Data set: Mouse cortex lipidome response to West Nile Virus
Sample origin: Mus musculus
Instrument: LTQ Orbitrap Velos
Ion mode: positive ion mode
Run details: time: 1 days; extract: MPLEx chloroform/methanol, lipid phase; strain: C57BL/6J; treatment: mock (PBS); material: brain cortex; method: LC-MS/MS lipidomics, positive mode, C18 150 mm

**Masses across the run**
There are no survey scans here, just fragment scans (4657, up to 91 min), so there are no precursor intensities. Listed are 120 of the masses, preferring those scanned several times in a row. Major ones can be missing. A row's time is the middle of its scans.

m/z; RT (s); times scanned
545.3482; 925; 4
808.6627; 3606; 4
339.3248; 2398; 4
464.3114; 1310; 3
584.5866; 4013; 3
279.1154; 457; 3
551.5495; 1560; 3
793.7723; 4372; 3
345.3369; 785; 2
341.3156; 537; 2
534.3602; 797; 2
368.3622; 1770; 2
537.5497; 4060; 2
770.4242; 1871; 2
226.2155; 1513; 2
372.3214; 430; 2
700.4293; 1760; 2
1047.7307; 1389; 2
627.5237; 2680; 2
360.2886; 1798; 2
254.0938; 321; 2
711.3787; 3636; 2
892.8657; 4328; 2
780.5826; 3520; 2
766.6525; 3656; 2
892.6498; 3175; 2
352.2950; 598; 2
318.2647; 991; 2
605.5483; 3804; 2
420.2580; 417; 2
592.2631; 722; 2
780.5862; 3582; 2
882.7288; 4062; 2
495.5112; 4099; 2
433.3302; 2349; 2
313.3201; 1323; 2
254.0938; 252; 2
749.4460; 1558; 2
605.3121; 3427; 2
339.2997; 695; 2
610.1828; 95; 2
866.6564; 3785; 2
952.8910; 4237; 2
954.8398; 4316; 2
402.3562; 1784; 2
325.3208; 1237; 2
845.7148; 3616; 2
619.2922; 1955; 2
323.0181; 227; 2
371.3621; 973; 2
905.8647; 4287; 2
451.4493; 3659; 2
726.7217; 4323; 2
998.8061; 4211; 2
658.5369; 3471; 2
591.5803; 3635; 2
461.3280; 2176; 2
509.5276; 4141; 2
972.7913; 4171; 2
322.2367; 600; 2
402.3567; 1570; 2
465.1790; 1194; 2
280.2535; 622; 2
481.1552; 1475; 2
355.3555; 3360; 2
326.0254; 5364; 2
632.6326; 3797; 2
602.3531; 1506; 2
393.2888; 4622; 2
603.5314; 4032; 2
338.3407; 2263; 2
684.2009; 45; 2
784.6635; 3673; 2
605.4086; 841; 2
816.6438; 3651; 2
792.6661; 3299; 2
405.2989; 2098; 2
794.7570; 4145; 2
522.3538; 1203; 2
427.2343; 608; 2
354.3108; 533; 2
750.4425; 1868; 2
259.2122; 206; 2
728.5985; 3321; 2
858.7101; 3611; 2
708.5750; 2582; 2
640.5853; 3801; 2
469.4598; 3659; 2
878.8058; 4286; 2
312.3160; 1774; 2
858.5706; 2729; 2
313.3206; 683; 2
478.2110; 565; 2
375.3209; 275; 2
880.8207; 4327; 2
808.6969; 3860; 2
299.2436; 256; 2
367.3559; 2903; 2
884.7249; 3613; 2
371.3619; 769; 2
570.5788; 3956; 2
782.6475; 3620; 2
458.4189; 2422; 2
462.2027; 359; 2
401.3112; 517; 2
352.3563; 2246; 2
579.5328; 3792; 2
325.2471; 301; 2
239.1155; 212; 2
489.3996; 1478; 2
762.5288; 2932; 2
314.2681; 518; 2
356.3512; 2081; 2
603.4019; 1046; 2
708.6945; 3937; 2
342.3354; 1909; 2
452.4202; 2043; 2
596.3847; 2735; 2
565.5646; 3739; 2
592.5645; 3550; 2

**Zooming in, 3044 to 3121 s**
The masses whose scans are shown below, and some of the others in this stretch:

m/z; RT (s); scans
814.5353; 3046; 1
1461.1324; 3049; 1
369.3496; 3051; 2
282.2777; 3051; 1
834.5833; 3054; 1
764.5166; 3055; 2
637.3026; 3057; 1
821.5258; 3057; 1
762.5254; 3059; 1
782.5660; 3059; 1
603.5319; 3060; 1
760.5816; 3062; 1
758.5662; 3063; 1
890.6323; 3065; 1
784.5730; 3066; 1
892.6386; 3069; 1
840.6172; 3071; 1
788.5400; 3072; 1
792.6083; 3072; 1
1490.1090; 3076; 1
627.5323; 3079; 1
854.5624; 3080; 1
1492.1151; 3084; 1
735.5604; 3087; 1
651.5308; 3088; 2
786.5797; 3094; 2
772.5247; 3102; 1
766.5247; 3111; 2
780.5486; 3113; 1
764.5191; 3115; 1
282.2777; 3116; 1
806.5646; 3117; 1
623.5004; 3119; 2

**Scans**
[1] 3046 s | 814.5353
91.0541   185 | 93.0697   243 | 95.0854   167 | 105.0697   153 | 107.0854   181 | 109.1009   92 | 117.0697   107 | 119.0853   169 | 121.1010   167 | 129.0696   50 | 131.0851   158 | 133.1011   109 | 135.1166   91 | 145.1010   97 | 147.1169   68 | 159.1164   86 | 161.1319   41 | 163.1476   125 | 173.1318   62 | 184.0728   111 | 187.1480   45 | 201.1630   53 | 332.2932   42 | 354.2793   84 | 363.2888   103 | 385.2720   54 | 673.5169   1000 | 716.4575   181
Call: Ion formula C47H77NO8P+; adduct and structure open.
Annotated peaks: 716.4575: C45H65O5P+•; 363.2888: C23H39O3+; 354.2793: C24H36NO+; 332.2932: C22H38NO+; 201.1630: C15H21+; 187.1480: C14H19+; 184.0728: C5H15NO4P+; 173.1318: C13H17+; 163.1476: C12H19+; 161.1319: C12H17+; 159.1164: C12H15+; 147.1169: C11H15+; 145.1010: C11H13+; 135.1166: C10H15+; 133.1011: C10H13+; 131.0851: C10H11+; 129.0696: C10H9+; 121.1010: C9H13+; 119.0853: C9H11+; 117.0697: C9H9+; 109.1009: C8H13+; 107.0854: C8H11+; 105.0697: C8H9+; 95.0854: C7H11+; 93.0697: C7H9+; 91.0541: C7H7+

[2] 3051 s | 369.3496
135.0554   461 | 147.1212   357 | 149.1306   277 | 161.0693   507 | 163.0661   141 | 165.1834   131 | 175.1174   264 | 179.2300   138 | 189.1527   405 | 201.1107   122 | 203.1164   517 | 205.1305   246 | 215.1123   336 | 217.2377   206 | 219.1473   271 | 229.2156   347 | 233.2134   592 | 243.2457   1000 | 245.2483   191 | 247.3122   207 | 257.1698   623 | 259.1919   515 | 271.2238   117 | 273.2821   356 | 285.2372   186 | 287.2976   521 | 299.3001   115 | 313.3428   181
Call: Ion formula C27H45+; adduct and structure open. This scan alone may not settle the call. Much of the strong signal is not assigned to this ion.

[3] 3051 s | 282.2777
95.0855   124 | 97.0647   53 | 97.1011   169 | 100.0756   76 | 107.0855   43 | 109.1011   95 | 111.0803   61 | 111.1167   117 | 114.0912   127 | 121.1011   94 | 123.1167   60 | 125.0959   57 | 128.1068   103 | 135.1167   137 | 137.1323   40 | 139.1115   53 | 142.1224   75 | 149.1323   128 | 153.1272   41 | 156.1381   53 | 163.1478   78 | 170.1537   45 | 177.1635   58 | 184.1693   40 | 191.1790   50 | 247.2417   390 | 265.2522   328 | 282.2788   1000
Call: Tentatively the lipid FA 18:1 amide (C18H35NO, [M+H]+).
Annotated peaks: 282.2788: C18H36NO+ precursor; 265.2522: C18H33O+ loss of NH3; 247.2417: C18H31+ loss of H2O + NH3; 184.1693: C11H22NO+ loss of C7H14; 170.1537: C10H20NO+; 156.1381: C9H18NO+; 153.1272: C10H17O+; 149.1323: C11H17+; 142.1224: C8H16NO+; 139.1115: C9H15O+; 137.1323: C10H17+; 135.1167: C10H15+; 128.1068: C7H14NO+; 125.0959: C8H13O+; 123.1167: C9H15+; 121.1011: C9H13+; 114.0912: C6H12NO+; 111.1167: C8H15+; 111.0803: C7H11O+; 109.1011: C8H13+; 107.0855: C8H11+; 100.0756: C5H10NO+; 97.1011: C7H13+; 97.0647: C6H9O+; 95.0855: C7H11+

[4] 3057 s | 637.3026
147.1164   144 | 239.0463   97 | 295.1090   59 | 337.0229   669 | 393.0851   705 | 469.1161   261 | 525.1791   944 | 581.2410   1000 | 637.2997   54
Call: Best ion formula, uncertain: C33H51O8P2+.
Annotated peaks: 637.2997: C33H51O8P2+ precursor; 581.2410: C29H43O8P2+ loss of C4H8; 525.1791: C25H35O8P2+; 469.1161: C21H27O8P2+; 393.0851: C15H23O8P2+; 337.0229: C11H15O8P2+; 295.1090: C15H20O4P+; 239.0463: C11H12O4P+; 147.1164: C11H15+
Candidates for C33H50O8P2 [M+H]+, with the chance of each: CC(C)(C)c1ccc(OP2(=O)OCC3(CO2)COP(=O)(Oc2ccc(C(C)(C)C)cc2C(C)(C)C)OC3)c(C(C)(C)C)c1 (28%); none of these (72%)

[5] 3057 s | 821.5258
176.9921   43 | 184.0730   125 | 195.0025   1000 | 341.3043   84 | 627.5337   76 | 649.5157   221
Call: Best ion formula, uncertain: C44H79NaO10P+.
Annotated peaks: 341.3043: C21H41O3+; 195.0025: C3H9NaO6P+; 176.9921: C3H7NaO5P+

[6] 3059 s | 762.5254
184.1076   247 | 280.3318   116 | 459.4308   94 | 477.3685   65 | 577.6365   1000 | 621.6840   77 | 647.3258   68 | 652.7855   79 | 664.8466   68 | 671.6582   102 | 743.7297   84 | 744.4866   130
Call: Best ion formula, uncertain: C40H77NO10P+. Much of the strong signal is not assigned to this ion.

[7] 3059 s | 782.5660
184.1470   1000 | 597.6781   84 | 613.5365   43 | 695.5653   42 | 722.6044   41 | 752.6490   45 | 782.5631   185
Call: Best ion formula, uncertain: C42H82NNaO8P+. This ion alone may not settle the call.

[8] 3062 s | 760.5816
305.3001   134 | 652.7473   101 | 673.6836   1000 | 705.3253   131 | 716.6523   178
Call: Best ion formula, uncertain: C42H83NO8P+.

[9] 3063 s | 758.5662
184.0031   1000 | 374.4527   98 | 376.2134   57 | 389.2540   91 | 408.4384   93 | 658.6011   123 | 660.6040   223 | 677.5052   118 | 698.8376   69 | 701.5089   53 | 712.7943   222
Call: C42H81NO8P+; most likely C42H80NO8P as [M+H]+. No structure assigned. Class: Glycerophospholipids. This scan alone may not settle the call.
Annotated peaks: 701.5089: C39H74O8P+ loss of C3H7N

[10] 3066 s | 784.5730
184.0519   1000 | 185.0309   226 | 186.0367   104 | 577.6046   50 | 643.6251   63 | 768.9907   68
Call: Tentatively the lipid PC 36:4 (C44H80NO8P, [M+H]+). The selected precursor is its M+2 isotope peak.

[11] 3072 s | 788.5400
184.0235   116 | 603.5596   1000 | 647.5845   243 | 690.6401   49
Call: C42H79NO10P+; most likely C42H78NO10P as [M+H]+. No structure assigned.
Annotated peaks: 647.5845: C41H77NO4+•; 184.0235: C7H6NO5+

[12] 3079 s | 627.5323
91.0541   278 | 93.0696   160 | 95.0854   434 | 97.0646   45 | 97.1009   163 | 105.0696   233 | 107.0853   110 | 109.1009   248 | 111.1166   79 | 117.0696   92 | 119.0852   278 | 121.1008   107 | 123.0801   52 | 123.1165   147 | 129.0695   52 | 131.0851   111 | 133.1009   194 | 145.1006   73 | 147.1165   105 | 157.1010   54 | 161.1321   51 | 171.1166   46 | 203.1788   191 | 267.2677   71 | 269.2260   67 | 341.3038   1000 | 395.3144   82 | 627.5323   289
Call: Best ion formula, uncertain: C41H71O4+.
Annotated peaks: 627.5323: C41H71O4+ precursor; 395.3144: C24H43O4+; 341.3038: C21H41O3+; 269.2260: C20H29+; 267.2677: C18H35O+; 203.1788: C15H23+; 171.1166: C13H15+; 161.1321: C12H17+; 157.1010: C12H13+; 147.1165: C11H15+; 145.1006: C11H13+; 133.1009: C10H13+; 131.0851: C10H11+; 129.0695: C10H9+; 123.1165: C9H15+; 123.0801: C8H11O+; 121.1008: C9H13+; 119.0852: C9H11+; 117.0696: C9H9+; 111.1166: C8H15+; 109.1009: C8H13+; 107.0853: C8H11+; 105.0696: C8H9+; 97.1009: C7H13+; 97.0646: C6H9O+; 95.0854: C7H11+; 93.0696: C7H9+; 91.0541: C7H7+

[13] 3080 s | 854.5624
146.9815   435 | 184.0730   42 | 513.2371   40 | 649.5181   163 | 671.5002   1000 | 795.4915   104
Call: C48H82NNaO8P+; most likely C48H82NO8P as [M+Na]+. No structure assigned. Class: Glycerophospholipids.
Annotated peaks: 795.4915: C45H73NaO8P+ loss of C3H9N; 513.2371: C27H39NaO6P+; 146.9815: C2H5NaO4P+

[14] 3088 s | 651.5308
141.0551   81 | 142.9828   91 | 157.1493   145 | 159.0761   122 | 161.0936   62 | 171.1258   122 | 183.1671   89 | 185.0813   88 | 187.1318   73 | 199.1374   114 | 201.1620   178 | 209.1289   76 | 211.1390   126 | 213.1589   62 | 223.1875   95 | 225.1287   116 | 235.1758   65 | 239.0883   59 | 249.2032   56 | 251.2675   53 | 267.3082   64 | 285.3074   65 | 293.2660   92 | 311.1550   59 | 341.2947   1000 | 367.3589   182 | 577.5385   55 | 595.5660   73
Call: Ion formula C43H71O4+; adduct and structure open. This scan alone may not settle the call. Much of the strong signal is not assigned to this ion.

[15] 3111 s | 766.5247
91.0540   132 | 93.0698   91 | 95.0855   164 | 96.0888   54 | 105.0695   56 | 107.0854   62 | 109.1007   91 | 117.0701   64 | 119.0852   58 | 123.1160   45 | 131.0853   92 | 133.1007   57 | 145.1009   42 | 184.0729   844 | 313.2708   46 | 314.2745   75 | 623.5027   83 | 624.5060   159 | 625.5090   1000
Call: Precursor loses C2H8NO4P to 625.5090. By mass alone: 133.1007 C10H13+, 131.0853 C10H11+, 119.0852 C9H11+, 117.0701 C9H9+, 109.1007 C8H13+, 107.0854 C8H11+, 105.0695 C8H9+, 95.0855 C7H11+, 93.0698 C7H9+, 91.0540 C7H7+. No formula scored well. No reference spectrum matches.

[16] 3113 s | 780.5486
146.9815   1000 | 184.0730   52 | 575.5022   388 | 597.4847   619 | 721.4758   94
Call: C42H80NNaO8P+; most likely C42H80NO8P as [M+Na]+. No structure assigned.
Annotated peaks: 721.4758: C39H71NaO8P+ loss of C3H9N; 146.9815: C2H5NaO4P+

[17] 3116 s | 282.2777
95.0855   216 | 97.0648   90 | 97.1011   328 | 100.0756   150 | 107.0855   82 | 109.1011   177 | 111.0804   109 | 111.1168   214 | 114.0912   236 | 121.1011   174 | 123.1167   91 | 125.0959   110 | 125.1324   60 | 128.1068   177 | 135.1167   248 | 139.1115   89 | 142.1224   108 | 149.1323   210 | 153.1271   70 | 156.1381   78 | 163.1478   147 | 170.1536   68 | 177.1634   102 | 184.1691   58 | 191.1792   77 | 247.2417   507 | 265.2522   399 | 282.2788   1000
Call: Tentatively the lipid FA 18:1 amide (C18H35NO, [M+H]+).
Annotated peaks: 282.2788: C18H36NO+ precursor; 265.2522: C18H33O+ loss of NH3; 247.2417: C18H31+ loss of H2O + NH3; 184.1691: C11H22NO+ loss of C7H14; 170.1536: C10H20NO+; 156.1381: C9H18NO+; 153.1271: C10H17O+; 149.1323: C11H17+; 142.1224: C8H16NO+; 139.1115: C9H15O+; 135.1167: C10H15+; 128.1068: C7H14NO+; 125.1324: C9H17+; 125.0959: C8H13O+; 123.1167: C9H15+; 121.1011: C9H13+; 114.0912: C6H12NO+; 111.1168: C8H15+; 111.0804: C7H11O+; 109.1011: C8H13+; 107.0855: C8H11+; 100.0756: C5H10NO+; 97.1011: C7H13+; 97.0648: C6H9O+; 95.0855: C7H11+

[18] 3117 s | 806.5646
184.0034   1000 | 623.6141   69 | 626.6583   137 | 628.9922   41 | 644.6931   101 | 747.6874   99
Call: Best ion formula, uncertain: C46H81NO8P+. This scan alone may not settle the call.
Annotated peaks: 623.6141: C44H79O+

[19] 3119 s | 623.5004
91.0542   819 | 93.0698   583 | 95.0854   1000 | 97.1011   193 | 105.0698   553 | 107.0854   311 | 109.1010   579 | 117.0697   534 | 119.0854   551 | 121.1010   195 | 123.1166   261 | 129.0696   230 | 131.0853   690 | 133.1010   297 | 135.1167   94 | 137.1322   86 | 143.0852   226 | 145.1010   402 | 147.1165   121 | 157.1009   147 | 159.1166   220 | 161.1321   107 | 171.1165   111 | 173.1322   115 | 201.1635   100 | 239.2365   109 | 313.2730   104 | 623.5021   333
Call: Ion formula C41H67O4+; adduct and structure open.
Annotated peaks: 623.5021: C41H67O4+ precursor; 313.2730: C19H37O3+; 239.2365: C16H31O+; 201.1635: C15H21+; 173.1322: C13H17+; 171.1165: C13H15+; 161.1321: C12H17+; 159.1166: C12H15+; 157.1009: C12H13+; 147.1165: C11H15+; 145.1010: C11H13+; 143.0852: C11H11+; 137.1322: C10H17+; 135.1167: C10H15+; 133.1010: C10H13+; 131.0853: C10H11+; 129.0696: C10H9+; 123.1166: C9H15+; 121.1010: C9H13+; 119.0854: C9H11+; 117.0697: C9H9+; 109.1010: C8H13+; 107.0854: C8H11+; 105.0698: C8H9+; 97.1011: C7H13+; 95.0854: C7H11+; 93.0698: C7H9+; 91.0542: C7H7+

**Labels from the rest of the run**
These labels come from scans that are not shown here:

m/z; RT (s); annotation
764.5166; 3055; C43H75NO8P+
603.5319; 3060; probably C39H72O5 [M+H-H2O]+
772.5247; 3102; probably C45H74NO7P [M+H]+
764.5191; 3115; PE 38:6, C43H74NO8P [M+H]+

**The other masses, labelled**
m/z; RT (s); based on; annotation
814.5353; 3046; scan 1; C47H77NO8P+
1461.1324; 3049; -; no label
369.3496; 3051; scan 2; probably C27H45+ (the spectrum may be mixed)
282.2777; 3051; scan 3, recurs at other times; tentatively FA 18:1 amide, C18H35NO [M+H]+, usually a lab contaminant (perhaps background, or a peak's tail)
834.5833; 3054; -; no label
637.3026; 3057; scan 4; tentatively C33H51O8P2+
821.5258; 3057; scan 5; tentatively C44H79NaO10P+
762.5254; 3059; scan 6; tentatively C40H77NO10P+ (the spectrum may be mixed)
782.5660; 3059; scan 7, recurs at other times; tentatively C42H82NNaO8P+ (perhaps background, or a peak's tail)
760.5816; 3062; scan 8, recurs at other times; tentatively C42H83NO8P+ (perhaps background, or a peak's tail)
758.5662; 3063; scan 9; probably C42H80NO8P [M+H]+
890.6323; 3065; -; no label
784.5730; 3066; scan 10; perhaps an isotope peak of C44H81NO8P+
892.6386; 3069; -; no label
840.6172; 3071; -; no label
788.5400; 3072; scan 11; probably C42H78NO10P [M+H]+
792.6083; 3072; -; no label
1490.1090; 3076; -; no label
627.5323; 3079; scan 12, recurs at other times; tentatively C41H71O4+ (perhaps background, or a peak's tail)
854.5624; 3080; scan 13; probably C48H82NO8P [M+Na]+
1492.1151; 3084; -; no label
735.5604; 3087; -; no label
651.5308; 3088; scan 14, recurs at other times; probably C43H71O4+ (the spectrum may be mixed) (perhaps background, or a peak's tail)
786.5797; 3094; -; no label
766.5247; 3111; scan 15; no label
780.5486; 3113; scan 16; probably C42H80NO8P [M+Na]+
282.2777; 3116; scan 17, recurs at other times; tentatively FA 18:1 amide, C18H35NO [M+H]+, usually a lab contaminant (perhaps background, or a peak's tail)
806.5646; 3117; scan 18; tentatively C46H81NO8P+
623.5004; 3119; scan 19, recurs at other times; C41H67O4+ (perhaps background, or a peak's tail)